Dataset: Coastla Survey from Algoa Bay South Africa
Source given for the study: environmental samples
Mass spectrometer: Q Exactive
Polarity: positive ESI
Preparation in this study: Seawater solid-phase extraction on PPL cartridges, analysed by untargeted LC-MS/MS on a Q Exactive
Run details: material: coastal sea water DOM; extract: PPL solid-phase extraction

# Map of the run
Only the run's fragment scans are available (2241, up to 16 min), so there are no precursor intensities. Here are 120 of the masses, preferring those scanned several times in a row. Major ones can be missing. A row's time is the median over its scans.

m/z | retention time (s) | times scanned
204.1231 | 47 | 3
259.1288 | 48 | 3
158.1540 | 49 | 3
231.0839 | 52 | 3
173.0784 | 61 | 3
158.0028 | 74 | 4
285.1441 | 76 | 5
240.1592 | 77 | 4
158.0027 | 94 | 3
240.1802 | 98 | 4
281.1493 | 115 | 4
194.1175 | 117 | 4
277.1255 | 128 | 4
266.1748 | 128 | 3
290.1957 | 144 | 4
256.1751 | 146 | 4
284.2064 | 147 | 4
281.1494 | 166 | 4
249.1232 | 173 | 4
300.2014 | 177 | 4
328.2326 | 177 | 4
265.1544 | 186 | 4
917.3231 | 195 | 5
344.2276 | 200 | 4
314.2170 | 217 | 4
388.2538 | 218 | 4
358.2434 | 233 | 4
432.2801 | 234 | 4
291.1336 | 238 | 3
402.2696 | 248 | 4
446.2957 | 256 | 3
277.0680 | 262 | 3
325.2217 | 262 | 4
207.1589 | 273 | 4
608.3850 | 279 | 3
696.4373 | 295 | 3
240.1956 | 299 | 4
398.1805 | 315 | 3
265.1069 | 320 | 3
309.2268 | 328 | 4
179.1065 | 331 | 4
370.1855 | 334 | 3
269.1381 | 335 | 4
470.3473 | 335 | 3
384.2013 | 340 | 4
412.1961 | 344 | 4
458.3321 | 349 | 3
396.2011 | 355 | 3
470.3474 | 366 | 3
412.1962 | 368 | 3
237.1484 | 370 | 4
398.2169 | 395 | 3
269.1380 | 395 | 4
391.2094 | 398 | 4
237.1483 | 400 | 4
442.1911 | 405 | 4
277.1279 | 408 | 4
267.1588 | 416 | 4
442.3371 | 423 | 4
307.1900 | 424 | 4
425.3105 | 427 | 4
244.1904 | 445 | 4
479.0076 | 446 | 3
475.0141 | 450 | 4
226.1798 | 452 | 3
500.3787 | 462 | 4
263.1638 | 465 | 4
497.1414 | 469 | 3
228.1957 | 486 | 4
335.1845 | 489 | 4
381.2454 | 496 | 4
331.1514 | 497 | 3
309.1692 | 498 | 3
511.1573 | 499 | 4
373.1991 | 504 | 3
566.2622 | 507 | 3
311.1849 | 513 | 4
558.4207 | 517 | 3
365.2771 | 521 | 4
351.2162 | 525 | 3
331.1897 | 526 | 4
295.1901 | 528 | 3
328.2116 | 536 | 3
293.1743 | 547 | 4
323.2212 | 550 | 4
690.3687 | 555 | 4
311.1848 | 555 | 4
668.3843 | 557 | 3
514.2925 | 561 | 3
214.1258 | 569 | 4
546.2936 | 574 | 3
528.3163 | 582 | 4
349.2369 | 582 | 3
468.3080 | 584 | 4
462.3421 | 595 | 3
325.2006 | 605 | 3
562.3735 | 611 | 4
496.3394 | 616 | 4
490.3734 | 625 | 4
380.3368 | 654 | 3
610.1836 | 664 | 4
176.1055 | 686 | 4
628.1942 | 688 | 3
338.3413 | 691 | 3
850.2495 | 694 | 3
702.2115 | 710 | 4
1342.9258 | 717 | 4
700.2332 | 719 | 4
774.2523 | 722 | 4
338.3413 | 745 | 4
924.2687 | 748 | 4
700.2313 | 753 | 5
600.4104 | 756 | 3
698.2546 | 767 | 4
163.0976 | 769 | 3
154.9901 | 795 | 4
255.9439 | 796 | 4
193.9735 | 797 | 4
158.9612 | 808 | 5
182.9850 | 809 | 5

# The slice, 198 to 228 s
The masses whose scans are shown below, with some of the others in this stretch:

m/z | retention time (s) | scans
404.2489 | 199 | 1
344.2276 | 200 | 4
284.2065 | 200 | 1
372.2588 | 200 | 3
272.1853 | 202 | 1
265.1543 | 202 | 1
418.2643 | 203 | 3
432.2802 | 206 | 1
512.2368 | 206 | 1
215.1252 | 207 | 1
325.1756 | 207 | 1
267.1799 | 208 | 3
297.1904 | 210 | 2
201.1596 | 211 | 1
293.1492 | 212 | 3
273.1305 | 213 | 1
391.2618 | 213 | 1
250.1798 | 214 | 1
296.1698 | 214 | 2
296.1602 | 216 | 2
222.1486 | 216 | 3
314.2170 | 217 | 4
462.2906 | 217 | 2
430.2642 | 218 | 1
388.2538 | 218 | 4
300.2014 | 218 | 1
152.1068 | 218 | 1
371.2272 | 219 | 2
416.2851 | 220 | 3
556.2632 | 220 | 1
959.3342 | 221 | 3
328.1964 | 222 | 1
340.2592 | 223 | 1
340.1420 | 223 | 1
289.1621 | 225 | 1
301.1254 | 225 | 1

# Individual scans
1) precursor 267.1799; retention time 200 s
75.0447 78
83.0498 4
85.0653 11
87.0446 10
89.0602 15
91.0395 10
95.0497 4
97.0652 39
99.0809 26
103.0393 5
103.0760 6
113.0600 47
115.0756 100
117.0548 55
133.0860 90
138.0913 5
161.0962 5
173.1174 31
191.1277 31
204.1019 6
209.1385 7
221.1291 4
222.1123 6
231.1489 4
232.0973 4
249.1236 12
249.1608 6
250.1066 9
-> C12H27O6+; most likely C12H26O6 as [M+H]+. No structure assigned.
Annotated peaks:
  75.0447: C3H7O2+
  83.0498: C5H7O+
  85.0653: C5H9O+
  87.0446: C4H7O2+
  89.0602: C4H9O2+
  91.0395: C3H7O3+
  97.0652: C6H9O+
  99.0809: C6H11O+
  103.0393: C4H7O3+
  103.0760: C5H11O2+
  113.0600: C6H9O2+
  115.0756: C6H11O2+
  117.0548: C5H9O3+
  133.0860: C6H13O3+
  173.1174: C9H17O3+
  191.1277: C9H19O4+ loss of C3H8O2
  209.1385: C9H21O5+ loss of C3H6O

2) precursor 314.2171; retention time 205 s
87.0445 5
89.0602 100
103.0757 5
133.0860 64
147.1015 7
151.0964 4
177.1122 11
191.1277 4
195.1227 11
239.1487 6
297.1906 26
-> C13H32NO7+; most likely C13H28O7 as [M+NH4]+. No structure assigned. Likely class: Organooxygen compounds.
Annotated peaks:
  87.0445: C4H7O2+
  89.0602: C4H9O2+
  103.0757: C5H11O2+
  133.0860: C6H13O3+
  147.1015: C7H15O3+
  195.1227: C8H19O5+
  239.1487: C10H23O6+ loss of C3H9NO
  297.1906: C13H29O7+ loss of NH3

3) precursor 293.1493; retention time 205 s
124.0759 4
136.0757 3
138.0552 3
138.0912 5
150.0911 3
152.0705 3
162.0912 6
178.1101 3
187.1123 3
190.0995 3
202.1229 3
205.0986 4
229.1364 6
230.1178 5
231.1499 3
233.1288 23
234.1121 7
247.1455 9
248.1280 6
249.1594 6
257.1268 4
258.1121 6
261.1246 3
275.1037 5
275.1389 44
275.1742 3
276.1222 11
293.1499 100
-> The ion is C15H21N2O4+.
Annotated peaks:
  124.0759: C7H10NO+
  136.0757: C8H10NO+
  138.0552: C7H8NO2+
  138.0912: C8H12NO+
  150.0911: C9H12NO+
  152.0705: C8H10NO2+
  162.0912: C10H12NO+
  187.1123: C13H15O+
  202.1229: C13H16NO+ loss of C2H5NO3
  230.1178: C14H16NO2+ loss of CH5NO2
  231.1499: C14H19N2O+ loss of CH2O3
  233.1288: C13H17N2O2+ loss of C2H4O2
  234.1121: C13H16NO3+ loss of C2H5NO
  247.1455: C14H19N2O2+ loss of CH2O2
  248.1280: C14H18NO3+ loss of CH3NO
  249.1594: C14H21N2O2+ loss of CO2
  258.1121: C15H16NO3+ loss of H2O + NH3
  261.1246: C14H17N2O3+ loss of CH4O
  275.1389: C15H19N2O3+ loss of H2O
  293.1499: precursor

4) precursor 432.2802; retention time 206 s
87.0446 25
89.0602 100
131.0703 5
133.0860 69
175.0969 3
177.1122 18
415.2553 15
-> Likely Nonaethylene glycol, OCCOCCOCCOCCOCCOCCOCCOCCOCCO (C18H38O10, [M+NH4]+). Likely class: Organooxygen compounds.
Chance of each structure for C18H38O10 [M+NH4]+:
  Nonaethylene glycol, OCCOCCOCCOCCOCCOCCOCCOCCOCCO: 0.88
  other: 0.12
Annotated peaks:
  87.0446: C4H7O2+
  89.0602: C4H9O2+ from *CCOCCO
  131.0703: C6H11O3+
  133.0860: C6H13O3+ from *CCOCCOCCO
  177.1122: C8H17O4+ from *CCOCCOCCOCCO
  415.2553: C18H39O10+ loss of NH3

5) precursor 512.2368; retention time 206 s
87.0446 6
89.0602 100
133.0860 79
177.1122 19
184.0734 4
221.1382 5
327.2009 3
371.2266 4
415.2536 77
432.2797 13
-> Likely O=S(=O)(O)OCCOCCOCCOCCOCCOCCOCCOCCOCCO (C18H38O13S, [M+NH4]+).
Chance of each structure for C18H38O13S [M+NH4]+:
  O=S(=O)(O)OCCOCCOCCOCCOCCOCCOCCOCCOCCO: 0.72
  other: 0.28
Annotated peaks:
  87.0446: C4H7O2+
  89.0602: C4H9O2+ from *CCOCCO
  133.0860: C6H13O3+ from *CCOCCOCCO
  177.1122: C8H17O4+ from *CCOCCOCCOCCO
  221.1382: C10H21O5+ from *CCOCCOCCOCCOCCO
  415.2536: C18H39O10+ from *OCCOCCOCCOCCOCCOCCOCCOCCOCCO

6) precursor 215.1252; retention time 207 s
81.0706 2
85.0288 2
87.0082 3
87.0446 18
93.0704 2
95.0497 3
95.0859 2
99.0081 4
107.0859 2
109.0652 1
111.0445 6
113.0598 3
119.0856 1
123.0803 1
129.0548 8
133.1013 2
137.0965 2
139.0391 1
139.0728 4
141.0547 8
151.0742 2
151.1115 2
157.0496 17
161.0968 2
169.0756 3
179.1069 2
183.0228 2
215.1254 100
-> The ion is C7H15N6O2+. This scan alone may not settle the call.

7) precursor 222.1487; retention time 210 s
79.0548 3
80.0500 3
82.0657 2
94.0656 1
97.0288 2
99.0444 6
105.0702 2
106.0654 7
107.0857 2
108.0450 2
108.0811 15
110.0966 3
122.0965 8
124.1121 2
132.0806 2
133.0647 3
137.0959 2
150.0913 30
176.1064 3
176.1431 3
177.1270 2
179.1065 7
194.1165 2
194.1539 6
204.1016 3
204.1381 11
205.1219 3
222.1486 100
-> The ion is C13H20NO2+.
Annotated peaks:
  79.0548: C6H7+
  80.0500: C5H6N+
  82.0657: C5H8N+
  94.0656: C6H8N+
  97.0288: C5H5O2+
  99.0444: C5H7O2+
  105.0702: C8H9+
  106.0654: C7H8N+
  107.0857: C8H11+
  108.0450: C6H6NO+
  108.0811: C7H10N+
  110.0966: C7H12N+
  122.0965: C8H12N+
  124.1121: C8H14N+ loss of C5H6O2
  132.0806: C9H10N+ loss of C4H10O2
  133.0647: C9H9O+ loss of C4H11NO
  137.0959: C9H13O+ loss of C4H7NO
  150.0913: C9H12NO+ loss of C4H8O
  176.1064: C11H14NO+ loss of C2H6O
  176.1431: C12H18N+ loss of CH2O2
  177.1270: C12H17O+ loss of CH3NO
  179.1065: C11H15O2+ loss of C2H5N
  194.1539: C12H20NO+ loss of CO
  204.1381: C13H18NO+ loss of H2O
  205.1219: C13H17O2+ loss of NH3
  222.1486: precursor

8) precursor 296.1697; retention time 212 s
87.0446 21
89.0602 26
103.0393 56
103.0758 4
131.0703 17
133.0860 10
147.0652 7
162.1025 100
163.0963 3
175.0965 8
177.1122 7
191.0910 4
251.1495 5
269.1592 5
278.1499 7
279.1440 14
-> Losses from the precursor: NH3 to 279.1440. Fragments with one fitting formula: 162.1025 C9H12N3+, 133.0860 C6H13O3+, 131.0703 C6H11O3+, 103.0393 C4H7O3+, 89.0602 C4H9O2+, 87.0446 C4H7O2+. Commonly read as 89.0602 (polyethylene glycol unit), though other structures fit.

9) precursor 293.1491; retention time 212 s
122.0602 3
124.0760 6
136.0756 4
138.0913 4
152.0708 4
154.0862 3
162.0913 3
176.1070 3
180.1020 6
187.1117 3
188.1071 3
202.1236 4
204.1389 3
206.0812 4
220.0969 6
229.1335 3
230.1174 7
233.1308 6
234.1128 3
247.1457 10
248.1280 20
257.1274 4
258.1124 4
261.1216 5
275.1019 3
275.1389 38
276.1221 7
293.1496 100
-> The ion is C15H21N2O4+.
Chance of each structure for C15H20N2O4 [M+H]+:
  Bripiodionen, CC(C)C1OC(=C2C(=O)C(CC(N)=O)N=C2O)C=CC1C: 0.08
  Epiderstatin, CC1CC(C)C(O)=NC1=CC(=O)CC1CC(=O)N=C(O)C1: 0.04
  other: 0.88
Annotated peaks:
  122.0602: C7H8NO+
  124.0760: C7H10NO+
  136.0756: C8H10NO+
  138.0913: C8H12NO+
  152.0708: C8H10NO2+
  154.0862: C8H12NO2+
  162.0913: C10H12NO+
  176.1070: C11H14NO+
  180.1020: C10H14NO2+
  187.1117: C13H15O+
  188.1071: C12H14NO+
  202.1236: C13H16NO+ loss of C2H5NO3
  204.1389: C13H18NO+ loss of C2H3NO3
  206.0812: C11H12NO3+ loss of C4H9NO
  220.0969: C12H14NO3+ loss of C3H7NO
  229.1335: C14H17N2O+ loss of CH2O2 + H2O
  230.1174: C14H16NO2+ loss of CH5NO2
  234.1128: C13H16NO3+ loss of C2H5NO
  248.1280: C14H18NO3+ loss of CH3NO
  258.1124: C15H16NO3+ loss of H2O + NH3
  275.1389: C15H19N2O3+ loss of H2O
  293.1496: precursor

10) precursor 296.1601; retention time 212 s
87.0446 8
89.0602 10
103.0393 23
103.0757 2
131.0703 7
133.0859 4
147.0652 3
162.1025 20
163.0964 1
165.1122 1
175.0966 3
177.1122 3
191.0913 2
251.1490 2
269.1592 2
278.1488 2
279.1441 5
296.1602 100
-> Ion formula probably C14H22N3O4+. This scan alone may not settle the call.
Chance of each structure for C14H21N3O4 [M+H]+:
  Cc1cc2nc(N)n(CC(O)C(O)C(O)CO)c2cc1C (in silico): 0.14
  other: 0.86
Annotated peaks:
  87.0446: C4H7O2+
  103.0393: C4H7O3+
  103.0757: C5H11O2+
  131.0703: C6H11O3+
  147.0652: C6H11O4+
  162.1025: C9H12N3+
  163.0964: C7H15O4+
  175.0966: C8H15O4+
  296.1602: precursor

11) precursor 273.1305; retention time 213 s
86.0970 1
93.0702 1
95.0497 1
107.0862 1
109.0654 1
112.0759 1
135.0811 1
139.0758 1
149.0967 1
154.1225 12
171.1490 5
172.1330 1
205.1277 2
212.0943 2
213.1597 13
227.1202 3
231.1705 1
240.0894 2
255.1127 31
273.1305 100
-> Ion formula probably C11H22NaO6+. This ion alone may not settle the call.

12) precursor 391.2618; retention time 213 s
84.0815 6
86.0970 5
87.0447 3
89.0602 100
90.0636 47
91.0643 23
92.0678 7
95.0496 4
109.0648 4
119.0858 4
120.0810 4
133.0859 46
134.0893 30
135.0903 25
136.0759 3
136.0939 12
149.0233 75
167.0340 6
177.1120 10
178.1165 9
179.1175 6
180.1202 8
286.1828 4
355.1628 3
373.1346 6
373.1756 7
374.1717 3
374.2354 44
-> Losses from the precursor: NH3 to 374.2354. Fragments with one fitting formula: 133.0859 C6H13O3+, 89.0602 C4H9O2+, 86.0970 C5H12N+. Commonly read as 133.0859 (polyethylene glycol unit), 89.0602 (polyethylene glycol unit), though other structures fit.

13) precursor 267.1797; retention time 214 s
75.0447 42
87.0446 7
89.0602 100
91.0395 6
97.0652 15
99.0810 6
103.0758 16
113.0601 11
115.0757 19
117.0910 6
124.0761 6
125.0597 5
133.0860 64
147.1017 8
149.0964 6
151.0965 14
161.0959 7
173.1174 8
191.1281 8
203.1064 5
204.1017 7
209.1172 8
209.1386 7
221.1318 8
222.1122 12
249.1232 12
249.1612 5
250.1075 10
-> Candidate ion formulas, none certain: C12H27O6+ 0.80. The first would be C12H26O6 as [M+H]+. Under C12H27O6+: assigned product ions: 209.1386 C9H21O5+, 191.1281 C9H19O4+, 173.1174 C9H17O3+, 151.0965 C6H15O4+, 149.0964 C10H13O+, 147.1017 C7H15O3+, 133.0860 C6H13O3+, 125.0597 C7H9O2+, 117.0910 C6H13O2+, 115.0757 C6H11O2+, 113.0601 C6H9O2+, 103.0758 C5H11O2+, 99.0810 C6H11O+, 97.0652 C6H9O+, 91.0395 C3H7O3+, 89.0602 C4H9O2+, 87.0446 C4H7O2+, 75.0447 C3H7O2+.

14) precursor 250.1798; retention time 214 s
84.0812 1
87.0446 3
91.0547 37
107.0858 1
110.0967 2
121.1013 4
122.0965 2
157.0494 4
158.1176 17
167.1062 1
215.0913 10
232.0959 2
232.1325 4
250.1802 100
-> C15H24NO2+; most likely C15H23NO2 as [M+H]+. No structure assigned.
Annotated peaks:
  87.0446: C4H7O2+
  91.0547: C7H7+
  110.0967: C7H12N+
  121.1013: C9H13+
  122.0965: C8H12N+
  158.1176: C8H16NO2+ loss of C7H8
  250.1802: precursor

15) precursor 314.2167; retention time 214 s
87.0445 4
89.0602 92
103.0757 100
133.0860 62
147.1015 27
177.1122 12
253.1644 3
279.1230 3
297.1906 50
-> Likely hexaethylene glycol monomethyl ether, COCCOCCOCCOCCOCCOCCO (C13H28O7, [M+NH4]+). Likely class: Organooxygen compounds.
Chance of each structure for C13H28O7 [M+NH4]+:
  hexaethylene glycol monomethyl ether, COCCOCCOCCOCCOCCOCCO: 0.80
  other: 0.20
Annotated peaks:
  89.0602: C4H9O2+
  103.0757: C5H11O2+ from *CCOCCOC
  133.0860: C6H13O3+
  147.1015: C7H15O3+ from *CCOCCOCCOC
  297.1906: C13H29O7+ loss of NH3

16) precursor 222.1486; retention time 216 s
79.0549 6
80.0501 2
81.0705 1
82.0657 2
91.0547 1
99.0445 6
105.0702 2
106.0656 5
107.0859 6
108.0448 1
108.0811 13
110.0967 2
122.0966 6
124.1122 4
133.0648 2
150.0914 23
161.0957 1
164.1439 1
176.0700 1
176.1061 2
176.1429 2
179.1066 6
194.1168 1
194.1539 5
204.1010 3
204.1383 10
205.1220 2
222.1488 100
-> The ion is C13H20NO2+.
Annotated peaks:
  79.0549: C6H7+
  80.0501: C5H6N+
  81.0705: C6H9+
  82.0657: C5H8N+
  91.0547: C7H7+
  99.0445: C5H7O2+
  105.0702: C8H9+
  106.0656: C7H8N+
  107.0859: C8H11+
  108.0448: C6H6NO+
  108.0811: C7H10N+
  110.0967: C7H12N+
  122.0966: C8H12N+
  124.1122: C8H14N+ loss of C5H6O2
  133.0648: C9H9O+ loss of C4H11NO
  150.0914: C9H12NO+ loss of C4H8O
  161.0957: C11H13O+ loss of C2H7NO
  164.1439: C11H18N+ loss of C2H2O2
  176.1429: C12H18N+ loss of CH2O2
  179.1066: C11H15O2+ loss of C2H5N
  194.1539: C12H20NO+ loss of CO
  204.1383: C13H18NO+ loss of H2O
  205.1220: C13H17O2+ loss of NH3
  222.1488: precursor

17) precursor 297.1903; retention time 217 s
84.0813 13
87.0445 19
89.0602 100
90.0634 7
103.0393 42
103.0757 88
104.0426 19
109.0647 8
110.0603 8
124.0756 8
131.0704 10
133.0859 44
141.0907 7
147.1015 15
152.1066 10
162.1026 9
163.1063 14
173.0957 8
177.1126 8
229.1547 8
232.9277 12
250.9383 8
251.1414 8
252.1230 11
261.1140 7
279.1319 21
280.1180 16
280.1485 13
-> Fragments with one fitting formula: 162.1026 C9H12N3+, 147.1015 C7H15O3+, 133.0859 C6H13O3+, 124.0756 C7H10NO+, 103.0757 C5H11O2+, 89.0602 C4H9O2+, 87.0445 C4H7O2+, 84.0813 C5H10N+. Commonly read as 133.0859 (polyethylene glycol unit), 89.0602 (polyethylene glycol unit), though other structures fit.

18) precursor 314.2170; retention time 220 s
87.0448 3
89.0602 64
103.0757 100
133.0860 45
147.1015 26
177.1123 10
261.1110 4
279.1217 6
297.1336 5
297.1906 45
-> C13H32NO7+; most likely C13H28O7 as [M+NH4]+. No structure assigned.
Chance of each structure for C13H28O7 [M+NH4]+:
  hexaethylene glycol monomethyl ether, COCCOCCOCCOCCOCCOCCO: 0.46
  other: 0.54
Annotated peaks:
  89.0602: C4H9O2+
  103.0757: C5H11O2+
  133.0860: C6H13O3+
  147.1015: C7H15O3+
  297.1906: C13H29O7+ loss of NH3

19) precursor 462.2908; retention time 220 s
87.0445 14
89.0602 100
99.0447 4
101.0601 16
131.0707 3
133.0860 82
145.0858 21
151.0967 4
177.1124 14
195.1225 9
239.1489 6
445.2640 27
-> C19H44NO11+; most likely C19H40O11 as [M+NH4]+. No structure assigned.
Chance of each structure for C19H40O11 [M+NH4]+:
  OCCOCCOCCOCCOCCOCCOCCOCCOCC(O)CO (in silico): 0.08
  OCCOCCOCCOCCOCCOCCOCCOCCOCCOCO: 0.03
  other: 0.89
Annotated peaks:
  87.0445: C4H7O2+
  89.0602: C4H9O2+
  101.0601: C5H9O2+
  133.0860: C6H13O3+
  145.0858: C7H13O3+
  177.1124: C8H17O4+
  195.1225: C8H19O5+
  239.1489: C10H23O6+
  445.2640: C19H41O11+ loss of NH3

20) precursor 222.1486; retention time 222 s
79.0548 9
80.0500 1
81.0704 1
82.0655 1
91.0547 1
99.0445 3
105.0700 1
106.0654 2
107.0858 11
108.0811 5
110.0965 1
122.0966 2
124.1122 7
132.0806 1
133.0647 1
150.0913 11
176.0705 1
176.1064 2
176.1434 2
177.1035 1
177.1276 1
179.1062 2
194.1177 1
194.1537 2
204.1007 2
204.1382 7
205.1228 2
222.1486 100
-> The ion is C13H20NO2+.
Annotated peaks:
  79.0548: C6H7+
  80.0500: C5H6N+
  81.0704: C6H9+
  82.0655: C5H8N+
  91.0547: C7H7+
  99.0445: C5H7O2+
  105.0700: C8H9+
  106.0654: C7H8N+
  107.0858: C8H11+
  108.0811: C7H10N+
  110.0965: C7H12N+
  122.0966: C8H12N+
  124.1122: C8H14N+ loss of C5H6O2
  132.0806: C9H10N+ loss of C4H10O2
  133.0647: C9H9O+ loss of C4H11NO
  150.0913: C9H12NO+ loss of C4H8O
  176.1064: C11H14NO+ loss of C2H6O
  176.1434: C12H18N+ loss of CH2O2
  177.1276: C12H17O+ loss of CH3NO
  179.1062: C11H15O2+ loss of C2H5N
  194.1177: C11H16NO2+ loss of C2H4
  194.1537: C12H20NO+ loss of CO
  204.1382: C13H18NO+ loss of H2O
  205.1228: C13H17O2+ loss of NH3
  222.1486: precursor

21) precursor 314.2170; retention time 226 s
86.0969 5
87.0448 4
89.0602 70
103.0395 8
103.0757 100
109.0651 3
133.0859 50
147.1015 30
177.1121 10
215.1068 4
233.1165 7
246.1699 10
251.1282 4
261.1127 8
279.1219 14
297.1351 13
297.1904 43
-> C13H32NO7+; most likely C13H28O7 as [M+NH4]+. No structure assigned.
Chance of each structure for C13H28O7 [M+NH4]+:
  hexaethylene glycol monomethyl ether, COCCOCCOCCOCCOCCOCCO: 0.46
  other: 0.54
Annotated peaks:
  87.0448: C4H7O2+
  89.0602: C4H9O2+
  103.0395: C4H7O3+
  103.0757: C5H11O2+
  133.0859: C6H13O3+
  147.1015: C7H15O3+
  246.1699: C12H24NO4+
  297.1904: C13H29O7+ loss of NH3

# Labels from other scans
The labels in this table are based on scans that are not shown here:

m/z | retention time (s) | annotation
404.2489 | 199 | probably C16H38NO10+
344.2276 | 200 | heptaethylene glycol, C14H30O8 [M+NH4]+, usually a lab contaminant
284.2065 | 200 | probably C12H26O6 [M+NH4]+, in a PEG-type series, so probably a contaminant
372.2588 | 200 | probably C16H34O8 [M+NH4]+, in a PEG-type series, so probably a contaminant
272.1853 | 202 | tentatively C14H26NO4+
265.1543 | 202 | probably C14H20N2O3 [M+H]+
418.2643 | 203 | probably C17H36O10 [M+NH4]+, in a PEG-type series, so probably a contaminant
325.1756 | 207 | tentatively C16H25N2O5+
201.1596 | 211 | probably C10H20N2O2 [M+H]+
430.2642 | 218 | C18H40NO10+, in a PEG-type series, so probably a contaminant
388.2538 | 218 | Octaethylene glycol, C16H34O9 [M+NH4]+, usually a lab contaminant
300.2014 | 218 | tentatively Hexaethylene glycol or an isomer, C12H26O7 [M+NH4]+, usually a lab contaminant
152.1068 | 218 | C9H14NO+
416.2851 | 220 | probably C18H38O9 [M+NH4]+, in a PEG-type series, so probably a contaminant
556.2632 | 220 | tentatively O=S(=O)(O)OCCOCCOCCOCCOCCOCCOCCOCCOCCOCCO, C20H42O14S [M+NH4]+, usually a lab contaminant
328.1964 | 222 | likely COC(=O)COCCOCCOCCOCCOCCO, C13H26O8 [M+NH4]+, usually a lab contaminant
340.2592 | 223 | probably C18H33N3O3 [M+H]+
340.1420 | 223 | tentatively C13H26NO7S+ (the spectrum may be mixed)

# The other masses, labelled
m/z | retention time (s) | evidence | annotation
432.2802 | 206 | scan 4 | likely Nonaethylene glycol, C18H38O10 [M+NH4]+, usually a lab contaminant
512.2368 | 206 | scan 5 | likely O=S(=O)(O)OCCOCCOCCOCCOCCOCCOCCOCCOCCO, C18H38O13S [M+NH4]+, usually a lab contaminant
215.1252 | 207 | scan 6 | probably C7H15N6O2+
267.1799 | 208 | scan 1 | probably C12H26O6 [M+H]+
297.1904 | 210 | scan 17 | unassigned
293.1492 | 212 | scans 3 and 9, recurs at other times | C15H21N2O4+ (perhaps background, or a peak's tail)
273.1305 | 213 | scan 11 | tentatively C11H22NaO6+
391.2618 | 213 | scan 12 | unassigned
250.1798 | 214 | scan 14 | probably C15H23NO2 [M+H]+
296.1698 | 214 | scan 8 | unassigned
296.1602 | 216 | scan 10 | tentatively C14H22N3O4+
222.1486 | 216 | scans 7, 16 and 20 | C13H20NO2+
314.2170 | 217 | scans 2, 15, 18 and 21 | likely hexaethylene glycol monomethyl ether, C13H28O7 [M+NH4]+, usually a lab contaminant
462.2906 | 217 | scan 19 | probably C19H40O11 [M+NH4]+, in a PEG-type series, so probably a contaminant
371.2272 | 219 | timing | probably [M+H]+ of the molecule that gives 388.2538 (Octaethylene glycol), usually a lab contaminant
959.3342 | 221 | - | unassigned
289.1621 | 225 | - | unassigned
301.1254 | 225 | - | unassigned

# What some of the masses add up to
- At 218 s, 2 masses probably come from one molecule, Octaethylene glycol (C16H34O9), usually a lab contaminant: 388.2538 [M+NH4]+ and 371.2272 [M+H]+.